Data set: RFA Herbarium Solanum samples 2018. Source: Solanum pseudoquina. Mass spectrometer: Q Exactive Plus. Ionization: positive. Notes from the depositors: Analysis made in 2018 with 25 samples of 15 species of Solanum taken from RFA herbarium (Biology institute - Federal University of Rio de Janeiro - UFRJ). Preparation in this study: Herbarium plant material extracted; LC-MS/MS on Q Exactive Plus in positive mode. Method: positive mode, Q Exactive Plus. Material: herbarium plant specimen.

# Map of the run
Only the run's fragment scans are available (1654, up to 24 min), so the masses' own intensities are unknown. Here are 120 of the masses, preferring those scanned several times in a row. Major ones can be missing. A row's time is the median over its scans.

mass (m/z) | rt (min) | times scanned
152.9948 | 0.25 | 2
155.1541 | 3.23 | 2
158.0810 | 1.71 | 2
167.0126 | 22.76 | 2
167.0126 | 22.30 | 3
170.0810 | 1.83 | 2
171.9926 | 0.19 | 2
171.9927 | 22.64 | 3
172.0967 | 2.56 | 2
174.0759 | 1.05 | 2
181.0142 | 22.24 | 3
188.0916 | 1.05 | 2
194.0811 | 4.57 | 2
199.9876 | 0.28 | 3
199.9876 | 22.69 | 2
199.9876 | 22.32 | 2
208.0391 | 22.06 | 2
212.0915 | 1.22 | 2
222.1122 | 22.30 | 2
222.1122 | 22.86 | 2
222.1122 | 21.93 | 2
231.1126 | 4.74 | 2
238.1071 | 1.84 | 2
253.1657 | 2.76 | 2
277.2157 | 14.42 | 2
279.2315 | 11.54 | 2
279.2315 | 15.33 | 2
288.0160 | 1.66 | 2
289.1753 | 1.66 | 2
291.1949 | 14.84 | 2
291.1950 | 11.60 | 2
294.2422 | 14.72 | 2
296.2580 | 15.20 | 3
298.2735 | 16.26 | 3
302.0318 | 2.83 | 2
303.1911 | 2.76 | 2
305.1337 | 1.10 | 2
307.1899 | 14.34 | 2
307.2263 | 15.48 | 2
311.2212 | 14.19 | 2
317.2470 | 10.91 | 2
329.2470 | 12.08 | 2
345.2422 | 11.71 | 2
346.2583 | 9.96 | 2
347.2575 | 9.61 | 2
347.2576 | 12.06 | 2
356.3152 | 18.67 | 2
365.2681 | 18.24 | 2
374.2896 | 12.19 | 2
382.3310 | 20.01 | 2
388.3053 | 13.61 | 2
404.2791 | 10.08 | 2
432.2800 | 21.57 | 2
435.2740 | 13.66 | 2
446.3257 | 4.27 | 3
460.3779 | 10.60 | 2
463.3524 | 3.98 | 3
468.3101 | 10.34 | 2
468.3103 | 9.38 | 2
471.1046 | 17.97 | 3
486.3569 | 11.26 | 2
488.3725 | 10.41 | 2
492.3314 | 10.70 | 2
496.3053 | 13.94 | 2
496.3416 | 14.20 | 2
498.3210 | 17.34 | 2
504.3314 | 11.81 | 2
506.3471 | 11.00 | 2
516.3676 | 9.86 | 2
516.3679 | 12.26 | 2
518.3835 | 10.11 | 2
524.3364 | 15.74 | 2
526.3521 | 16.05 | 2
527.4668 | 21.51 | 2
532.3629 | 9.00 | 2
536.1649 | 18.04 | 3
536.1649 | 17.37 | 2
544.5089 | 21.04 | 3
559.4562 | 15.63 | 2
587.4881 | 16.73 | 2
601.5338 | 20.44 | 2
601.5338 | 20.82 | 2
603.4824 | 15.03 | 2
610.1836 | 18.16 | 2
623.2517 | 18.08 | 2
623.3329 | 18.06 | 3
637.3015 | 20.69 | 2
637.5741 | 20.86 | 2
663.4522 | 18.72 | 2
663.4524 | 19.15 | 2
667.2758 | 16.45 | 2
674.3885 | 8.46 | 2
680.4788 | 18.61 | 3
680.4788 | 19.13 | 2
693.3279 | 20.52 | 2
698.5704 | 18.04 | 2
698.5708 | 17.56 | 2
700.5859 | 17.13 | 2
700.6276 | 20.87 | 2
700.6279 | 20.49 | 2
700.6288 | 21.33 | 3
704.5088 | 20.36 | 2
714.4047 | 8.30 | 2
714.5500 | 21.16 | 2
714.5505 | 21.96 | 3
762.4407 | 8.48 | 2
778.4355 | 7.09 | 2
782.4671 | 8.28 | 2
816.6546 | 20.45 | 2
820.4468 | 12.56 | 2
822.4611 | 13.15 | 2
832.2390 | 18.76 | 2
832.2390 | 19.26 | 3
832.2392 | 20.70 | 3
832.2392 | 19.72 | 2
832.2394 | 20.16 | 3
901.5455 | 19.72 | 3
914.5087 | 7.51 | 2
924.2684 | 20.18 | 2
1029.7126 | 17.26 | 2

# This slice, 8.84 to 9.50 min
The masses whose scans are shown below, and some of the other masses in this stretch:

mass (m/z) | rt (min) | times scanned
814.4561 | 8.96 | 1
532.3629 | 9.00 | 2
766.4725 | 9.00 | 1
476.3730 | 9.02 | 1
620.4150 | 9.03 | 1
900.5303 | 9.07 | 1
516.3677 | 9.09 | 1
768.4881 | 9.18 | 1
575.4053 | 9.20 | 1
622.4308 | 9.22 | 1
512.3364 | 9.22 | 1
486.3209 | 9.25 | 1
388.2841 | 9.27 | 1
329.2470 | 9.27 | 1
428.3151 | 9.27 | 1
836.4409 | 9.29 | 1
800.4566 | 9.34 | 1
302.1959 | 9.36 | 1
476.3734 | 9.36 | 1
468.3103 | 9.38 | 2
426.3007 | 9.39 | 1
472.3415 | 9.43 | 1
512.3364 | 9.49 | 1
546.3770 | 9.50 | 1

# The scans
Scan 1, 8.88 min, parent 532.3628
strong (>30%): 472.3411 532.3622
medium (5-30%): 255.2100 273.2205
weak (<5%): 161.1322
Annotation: Ion formula C31H50NO6+; adduct and structure open.
Annotated peaks: 161.1322: C12H17+; 255.2100: C19H27+; 273.2205: C19H29O+; 472.3411: C29H46NO4+ loss of C2H4O2; 532.3622: precursor

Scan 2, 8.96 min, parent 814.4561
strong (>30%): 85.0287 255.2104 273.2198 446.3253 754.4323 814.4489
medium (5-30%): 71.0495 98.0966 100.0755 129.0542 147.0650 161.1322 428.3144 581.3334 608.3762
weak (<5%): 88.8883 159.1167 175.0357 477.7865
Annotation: Best ion formula, uncertain: C41H68NO15+. This ion alone may not settle the call.
Annotated peaks: 71.0495: C4H7O+; 85.0287: C4H5O2+; 98.0966: C6H12N+; 100.0755: C5H10NO+; 129.0542: C6H9O3+; 147.0650: C6H11O4+; 159.1167: C12H15+; 161.1322: C12H17+; 255.2104: C19H27+; 428.3144: C27H42NO3+; 446.3253: C27H44NO4+; 814.4489: precursor

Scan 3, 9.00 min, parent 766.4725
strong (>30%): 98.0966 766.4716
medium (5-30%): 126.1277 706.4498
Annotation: C41H68NO12+; most likely C41H67NO12 as [M+H]+. No structure assigned. Class: Steroids and steroid derivatives.
Annotated peaks: 98.0966: C6H12N+; 126.1277: C8H16N+; 706.4498: C39H64NO10+ loss of C2H4O2; 766.4716: precursor
Possible structures for C41H67NO12 [M+H]+ (probability): CC(=O)OC1CC2C3CC=C4CC(OC5OC(CO)C(OC6OC(C)C(O)C(O)C6O)C(O)C5O)CCC4(C)C3CCC2(C)C1C(C)C1CCC(C)CN1 (in silico) 0.11; CC(=O)OC1CC2C3CC=C4CC(OC5OC(CO)C(O)C(O)C5OC5OC(C)C(O)C(O)C5O)CCC4(C)C3CCC2(C)C1C(C)C1CCC(C)CN1 (in silico) 0.04; CC(=O)OC12CC3C(C(C)C4CCC(C)CN43)C1(C)CCC1C2CCC2CC(OC3OC(CO)C(OC4OC(C)C(O)C(O)C4O)C(O)C3O)CCC21C (in silico) 0.03; something else 0.82

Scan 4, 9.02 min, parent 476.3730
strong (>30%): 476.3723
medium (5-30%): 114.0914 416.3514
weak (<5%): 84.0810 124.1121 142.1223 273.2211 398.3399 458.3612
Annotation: Ion formula C29H50NO4+; adduct and structure open.
Annotated peaks: 84.0810: C5H10N+; 114.0914: C6H12NO+; 124.1121: C8H14N+; 142.1223: C8H16NO+; 273.2211: C19H29O+; 416.3514: C27H46NO2+ loss of C2H4O2; 458.3612: C29H48NO3+ loss of H2O; 476.3723: precursor

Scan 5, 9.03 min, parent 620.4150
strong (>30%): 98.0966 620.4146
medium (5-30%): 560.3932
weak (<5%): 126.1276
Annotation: Best ion formula, uncertain: C35H58NO8+. Class: Steroids and steroid derivatives.
Annotated peaks: 98.0966: C6H12N+; 126.1276: C8H16N+; 560.3932: C33H54NO6+ loss of C2H4O2; 620.4146: precursor

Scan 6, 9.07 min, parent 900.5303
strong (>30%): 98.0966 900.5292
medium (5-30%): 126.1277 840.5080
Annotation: Mass differences fit C2H4O2 to 840.5080. By mass alone: 126.1277 C8H16N+, 98.0966 C6H12N+. Formula: undetermined. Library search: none.

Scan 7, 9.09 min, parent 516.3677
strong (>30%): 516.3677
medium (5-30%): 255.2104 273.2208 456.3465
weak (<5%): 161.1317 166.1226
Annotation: C31H50NO5+; most likely C31H49NO5 as [M+H]+. No structure assigned.
Annotated peaks: 161.1317: C12H17+; 166.1226: C10H16NO+; 255.2104: C19H27+; 273.2208: C19H29O+; 456.3465: C29H46NO3+ loss of C2H4O2; 516.3677: precursor
Possible structures for C31H49NO5 [M+H]+ (probability): CC(=O)OC1CC(C)CN(C(C)=O)C12OC1CC3C4CCC5CC(O)CCC5(C)C4CCC3(C)C1C2C (in silico) 0.12; N-Acetyl-3-desamino-3beta-acetoxy-solanocapsin, CC(=O)OC1CCC2(C)C(CCC3C2CCC2(C)C3CC3OC4(O)CC(C)CN(C(C)=O)C4C(C)C32)C1 0.09; CC(=O)OC1CCC2(C)C(CCC3C2CCC2(C)C3CC(OC(C)=O)C2C(C)C2NCC(C)CC2=O)C1 0.08; CC(=O)OC1CCC2(C)C(CCC3C2CCC2(C)C3CC3OC4(OCC(C)CC4C(C)=NO)C(C)C32)C1 0.06; CC(=O)OC1CCC2(C)C(CCC3C2CCC2(C)C3CC3OC4(NCC(C)CC4OC(C)=O)C(C)C32)C1 (in silico) 0.04; something else 0.61

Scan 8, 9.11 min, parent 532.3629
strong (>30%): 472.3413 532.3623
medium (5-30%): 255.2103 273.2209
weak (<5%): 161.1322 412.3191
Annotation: Ion formula C31H50NO6+; adduct and structure open.
Annotated peaks: 161.1322: C12H17+; 255.2103: C19H27+; 273.2209: C19H29O+; 472.3413: C29H46NO4+ loss of C2H4O2; 532.3623: precursor

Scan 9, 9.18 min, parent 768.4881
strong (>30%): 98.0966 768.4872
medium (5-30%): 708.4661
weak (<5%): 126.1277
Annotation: Mass differences fit C2H4O2 to 708.4661. By mass alone: 126.1277 C8H16N+, 98.0966 C6H12N+. Formula: undetermined. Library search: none.

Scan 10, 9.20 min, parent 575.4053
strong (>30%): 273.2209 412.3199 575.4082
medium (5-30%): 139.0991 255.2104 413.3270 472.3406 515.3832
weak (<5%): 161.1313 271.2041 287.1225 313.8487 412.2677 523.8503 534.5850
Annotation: Mass differences fit C2H4O2 to 515.3832. Formula candidates: C33H55N2O6+ 0.32. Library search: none.

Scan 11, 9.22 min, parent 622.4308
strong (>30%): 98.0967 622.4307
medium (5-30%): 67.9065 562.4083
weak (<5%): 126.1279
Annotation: Formula candidates: C35H60NO8+ 0.63. Under C35H60NO8+: assigned product ions: 562.4083 C33H56NO6+, 126.1279 C8H16N+, 98.0967 C6H12N+. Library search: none.

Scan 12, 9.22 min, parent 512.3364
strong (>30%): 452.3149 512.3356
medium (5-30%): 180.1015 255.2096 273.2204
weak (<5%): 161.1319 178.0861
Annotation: Ion formula C31H46NO5+; adduct and structure open. Class: Steroids and steroid derivatives.
Annotated peaks: 161.1319: C12H17+; 178.0861: C10H12NO2+; 180.1015: C10H14NO2+; 255.2096: C19H27+; 273.2204: C19H29O+; 452.3149: C29H42NO3+ loss of C2H4O2; 512.3356: precursor

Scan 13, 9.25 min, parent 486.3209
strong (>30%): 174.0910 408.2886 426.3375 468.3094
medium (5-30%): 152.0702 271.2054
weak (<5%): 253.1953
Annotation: C29H44NO5+; most likely C29H43NO5 as [M+H]+. No structure assigned.
Annotated peaks: 152.0702: C8H10NO2+; 174.0910: C11H12NO+; 253.1953: C19H25+; 271.2054: C19H27O+; 408.2886: C27H38NO2+ loss of C2H6O3; 468.3094: C29H42NO4+ loss of H2O

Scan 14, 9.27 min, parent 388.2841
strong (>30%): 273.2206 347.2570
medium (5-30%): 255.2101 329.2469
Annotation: Ion formula C24H38NO3+; adduct and structure open.
Annotated peaks: 255.2101: C19H27+; 273.2206: C19H29O+; 329.2469: C22H33O2+ loss of C2H5NO; 347.2570: C22H35O3+ loss of C2H3N

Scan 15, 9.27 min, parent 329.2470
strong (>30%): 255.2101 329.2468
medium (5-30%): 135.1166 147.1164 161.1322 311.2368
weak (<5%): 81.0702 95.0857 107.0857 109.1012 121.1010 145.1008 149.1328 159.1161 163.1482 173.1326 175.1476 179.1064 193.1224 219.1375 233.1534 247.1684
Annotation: Ion formula C22H33O2+; adduct and structure open.
Annotated peaks: 107.0857: C8H11+; 121.1010: C9H13+; 135.1166: C10H15+; 145.1008: C11H13+; 147.1164: C11H15+; 149.1328: C11H17+; 159.1161: C12H15+; 161.1322: C12H17+; 163.1482: C12H19+; 173.1326: C13H17+; 175.1476: C13H19+; 179.1064: C11H15O2+; 193.1224: C12H17O2+; 219.1375: C14H19O2+; 233.1534: C15H21O2+ loss of C7H12; 247.1684: C16H23O2+ loss of C6H10; 255.2101: C19H27+ loss of C3H6O2; 311.2368: C22H31O+ loss of H2O; 329.2468: precursor

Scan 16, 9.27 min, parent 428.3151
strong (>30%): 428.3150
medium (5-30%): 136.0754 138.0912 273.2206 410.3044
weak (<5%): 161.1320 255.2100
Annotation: C27H42NO3+; most likely C27H41NO3 as [M+H]+. No structure assigned.
Annotated peaks: 136.0754: C8H10NO+; 138.0912: C8H12NO+; 161.1320: C12H17+; 255.2100: C19H27+; 273.2206: C19H29O+; 410.3044: C27H40NO2+ loss of H2O; 428.3150: precursor
Possible structures for C27H41NO3 [M+H]+ (probability): Cc1cnc(C(C)C2C(O)CC3C4CCC5CC(O)CCC5(C)C4CCC32C)c(O)c1 (in silico) 0.17; something else 0.83

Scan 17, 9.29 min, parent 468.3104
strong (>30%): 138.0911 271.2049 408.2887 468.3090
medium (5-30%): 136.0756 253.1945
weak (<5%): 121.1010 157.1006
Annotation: Ion formula C29H42NO4+; adduct and structure open.
Annotated peaks: 121.1010: C9H13+; 136.0756: C8H10NO+; 138.0911: C8H12NO+; 157.1006: C12H13+; 253.1945: C19H25+; 271.2049: C19H27O+; 408.2887: C27H38NO2+ loss of C2H4O2; 468.3090: precursor

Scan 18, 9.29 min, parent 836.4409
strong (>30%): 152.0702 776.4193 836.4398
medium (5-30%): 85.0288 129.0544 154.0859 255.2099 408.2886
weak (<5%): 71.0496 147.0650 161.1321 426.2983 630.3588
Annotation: Mass differences fit C2H4O2 to 776.4193. By mass alone: 161.1321 C12H17+, 154.0859 C8H12NO2+, 152.0702 C8H10NO2+, 129.0544 C6H9O3+. Formula: undetermined. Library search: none.

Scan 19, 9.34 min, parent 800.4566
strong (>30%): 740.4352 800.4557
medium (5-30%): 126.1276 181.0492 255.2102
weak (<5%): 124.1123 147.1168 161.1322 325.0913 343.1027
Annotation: Mass differences fit C2H4O2 to 740.4352. By mass alone: 161.1322 C12H17+, 126.1276 C8H16N+, 124.1123 C8H14N+. Formula: undetermined. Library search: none.

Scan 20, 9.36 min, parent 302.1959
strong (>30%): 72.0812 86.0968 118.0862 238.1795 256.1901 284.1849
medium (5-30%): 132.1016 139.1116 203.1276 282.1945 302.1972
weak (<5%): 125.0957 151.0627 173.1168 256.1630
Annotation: C15H28NO5+; most likely C15H27NO5 as [M+H]+. No structure assigned.
Annotated peaks: 72.0812: C4H10N+; 86.0968: C5H12N+; 118.0862: C5H12NO2+; 132.1016: C6H14NO2+; 139.1116: C9H15O+; 203.1276: C10H19O4+ loss of C5H9NO; 238.1795: C14H24NO2+ loss of CH2O2 + H2O; 256.1901: C14H26NO3+ loss of CH2O2; 284.1849: C15H26NO4+ loss of H2O; 302.1972: precursor
Possible structures for C15H27NO5 [M+H]+ (probability): CC(C)C(NC(=O)CCCCCCCCC(=O)O)C(=O)O (in silico) 0.14; something else 0.86

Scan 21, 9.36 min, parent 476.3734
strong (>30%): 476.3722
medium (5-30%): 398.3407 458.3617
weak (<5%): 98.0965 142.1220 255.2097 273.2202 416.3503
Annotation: Ion formula C29H50NO4+; adduct and structure open. Class: Steroids and steroid derivatives.
Annotated peaks: 98.0965: C6H12N+; 142.1220: C8H16NO+; 255.2097: C19H27+; 273.2202: C19H29O+; 398.3407: C27H44NO+ loss of C2H6O3; 458.3617: C29H48NO3+ loss of H2O; 476.3722: precursor

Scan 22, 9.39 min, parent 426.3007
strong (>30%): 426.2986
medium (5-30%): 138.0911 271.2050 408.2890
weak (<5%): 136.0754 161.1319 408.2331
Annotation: Ion formula C27H40NO3+; adduct and structure open.
Annotated peaks: 136.0754: C8H10NO+; 138.0911: C8H12NO+; 161.1319: C12H17+; 271.2050: C19H27O+; 408.2890: C27H38NO2+ loss of H2O; 426.2986: precursor
Possible structures for C27H39NO3 [M+H]+ (probability): Cc1cnc(C(C)C2CCC3C4CC(=O)C5CC(O)CCC5(C)C4CCC23C)c(O)c1 0.11; Cc1cnc(C(C)C2C(O)CC3C4CC=C5CC(O)CCC5(C)C4CCC32C)c(O)c1 (in silico) 0.05; something else 0.84

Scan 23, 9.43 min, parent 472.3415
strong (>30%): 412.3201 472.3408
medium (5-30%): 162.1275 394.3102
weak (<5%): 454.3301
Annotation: Ion formula C29H46NO4+; adduct and structure open. Class: Steroids and steroid derivatives.
Annotated peaks: 162.1275: C11H16N+; 394.3102: C27H40NO+ loss of C2H6O3; 412.3201: C27H42NO2+ loss of C2H4O2; 472.3408: precursor

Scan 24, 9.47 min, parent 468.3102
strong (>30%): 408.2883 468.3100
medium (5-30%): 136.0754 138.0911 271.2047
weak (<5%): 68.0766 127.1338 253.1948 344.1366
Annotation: C29H42NO4+; most likely C29H41NO4 as [M+H]+. No structure assigned.
Annotated peaks: 136.0754: C8H10NO+; 138.0911: C8H12NO+; 253.1948: C19H25+; 271.2047: C19H27O+; 408.2883: C27H38NO2+ loss of C2H4O2; 468.3100: precursor
Possible structures for C29H41NO4 [M+H]+ (probability): CC(=O)OC1CCC2(C)C(C1)C(=O)CC1C2CCC2(C)C(C(C)c3ncc(C)cc3O)CCC12 0.20; CC(=O)OC1CC2C3CC=C4CC(O)CCC4(C)C3CCC2(C)C1C(C)c1ncc(C)cc1O (in silico) 0.03; something else 0.77

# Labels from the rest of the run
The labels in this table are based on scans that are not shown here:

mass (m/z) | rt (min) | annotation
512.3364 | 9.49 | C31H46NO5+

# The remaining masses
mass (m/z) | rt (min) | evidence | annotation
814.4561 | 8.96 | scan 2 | tentatively C41H68NO15+
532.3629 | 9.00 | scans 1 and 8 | C31H50NO6+
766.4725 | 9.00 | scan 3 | probably C41H67NO12 [M+H]+
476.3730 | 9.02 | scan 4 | C29H50NO4+
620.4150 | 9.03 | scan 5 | tentatively C35H58NO8+
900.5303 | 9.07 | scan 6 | unknown
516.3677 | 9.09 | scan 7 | probably C31H49NO5 [M+H]+
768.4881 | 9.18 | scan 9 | unknown
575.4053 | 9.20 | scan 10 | unknown
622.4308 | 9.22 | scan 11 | unknown
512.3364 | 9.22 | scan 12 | C31H46NO5+
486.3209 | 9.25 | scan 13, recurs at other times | probably C29H43NO5 [M+H]+ (perhaps background, or a peak's tail)
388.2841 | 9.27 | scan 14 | C24H38NO3+
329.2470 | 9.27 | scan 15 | C22H33O2+
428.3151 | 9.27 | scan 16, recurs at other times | probably C27H41NO3 [M+H]+ (perhaps background, or a peak's tail)
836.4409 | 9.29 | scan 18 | unknown
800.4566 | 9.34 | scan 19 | unknown
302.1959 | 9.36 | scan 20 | probably C15H27NO5 [M+H]+
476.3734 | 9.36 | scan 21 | C29H50NO4+
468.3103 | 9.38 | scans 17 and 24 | probably C29H41NO4 [M+H]+
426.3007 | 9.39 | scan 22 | C27H40NO3+
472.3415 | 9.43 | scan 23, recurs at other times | C29H46NO4+ (perhaps background, or a peak's tail)
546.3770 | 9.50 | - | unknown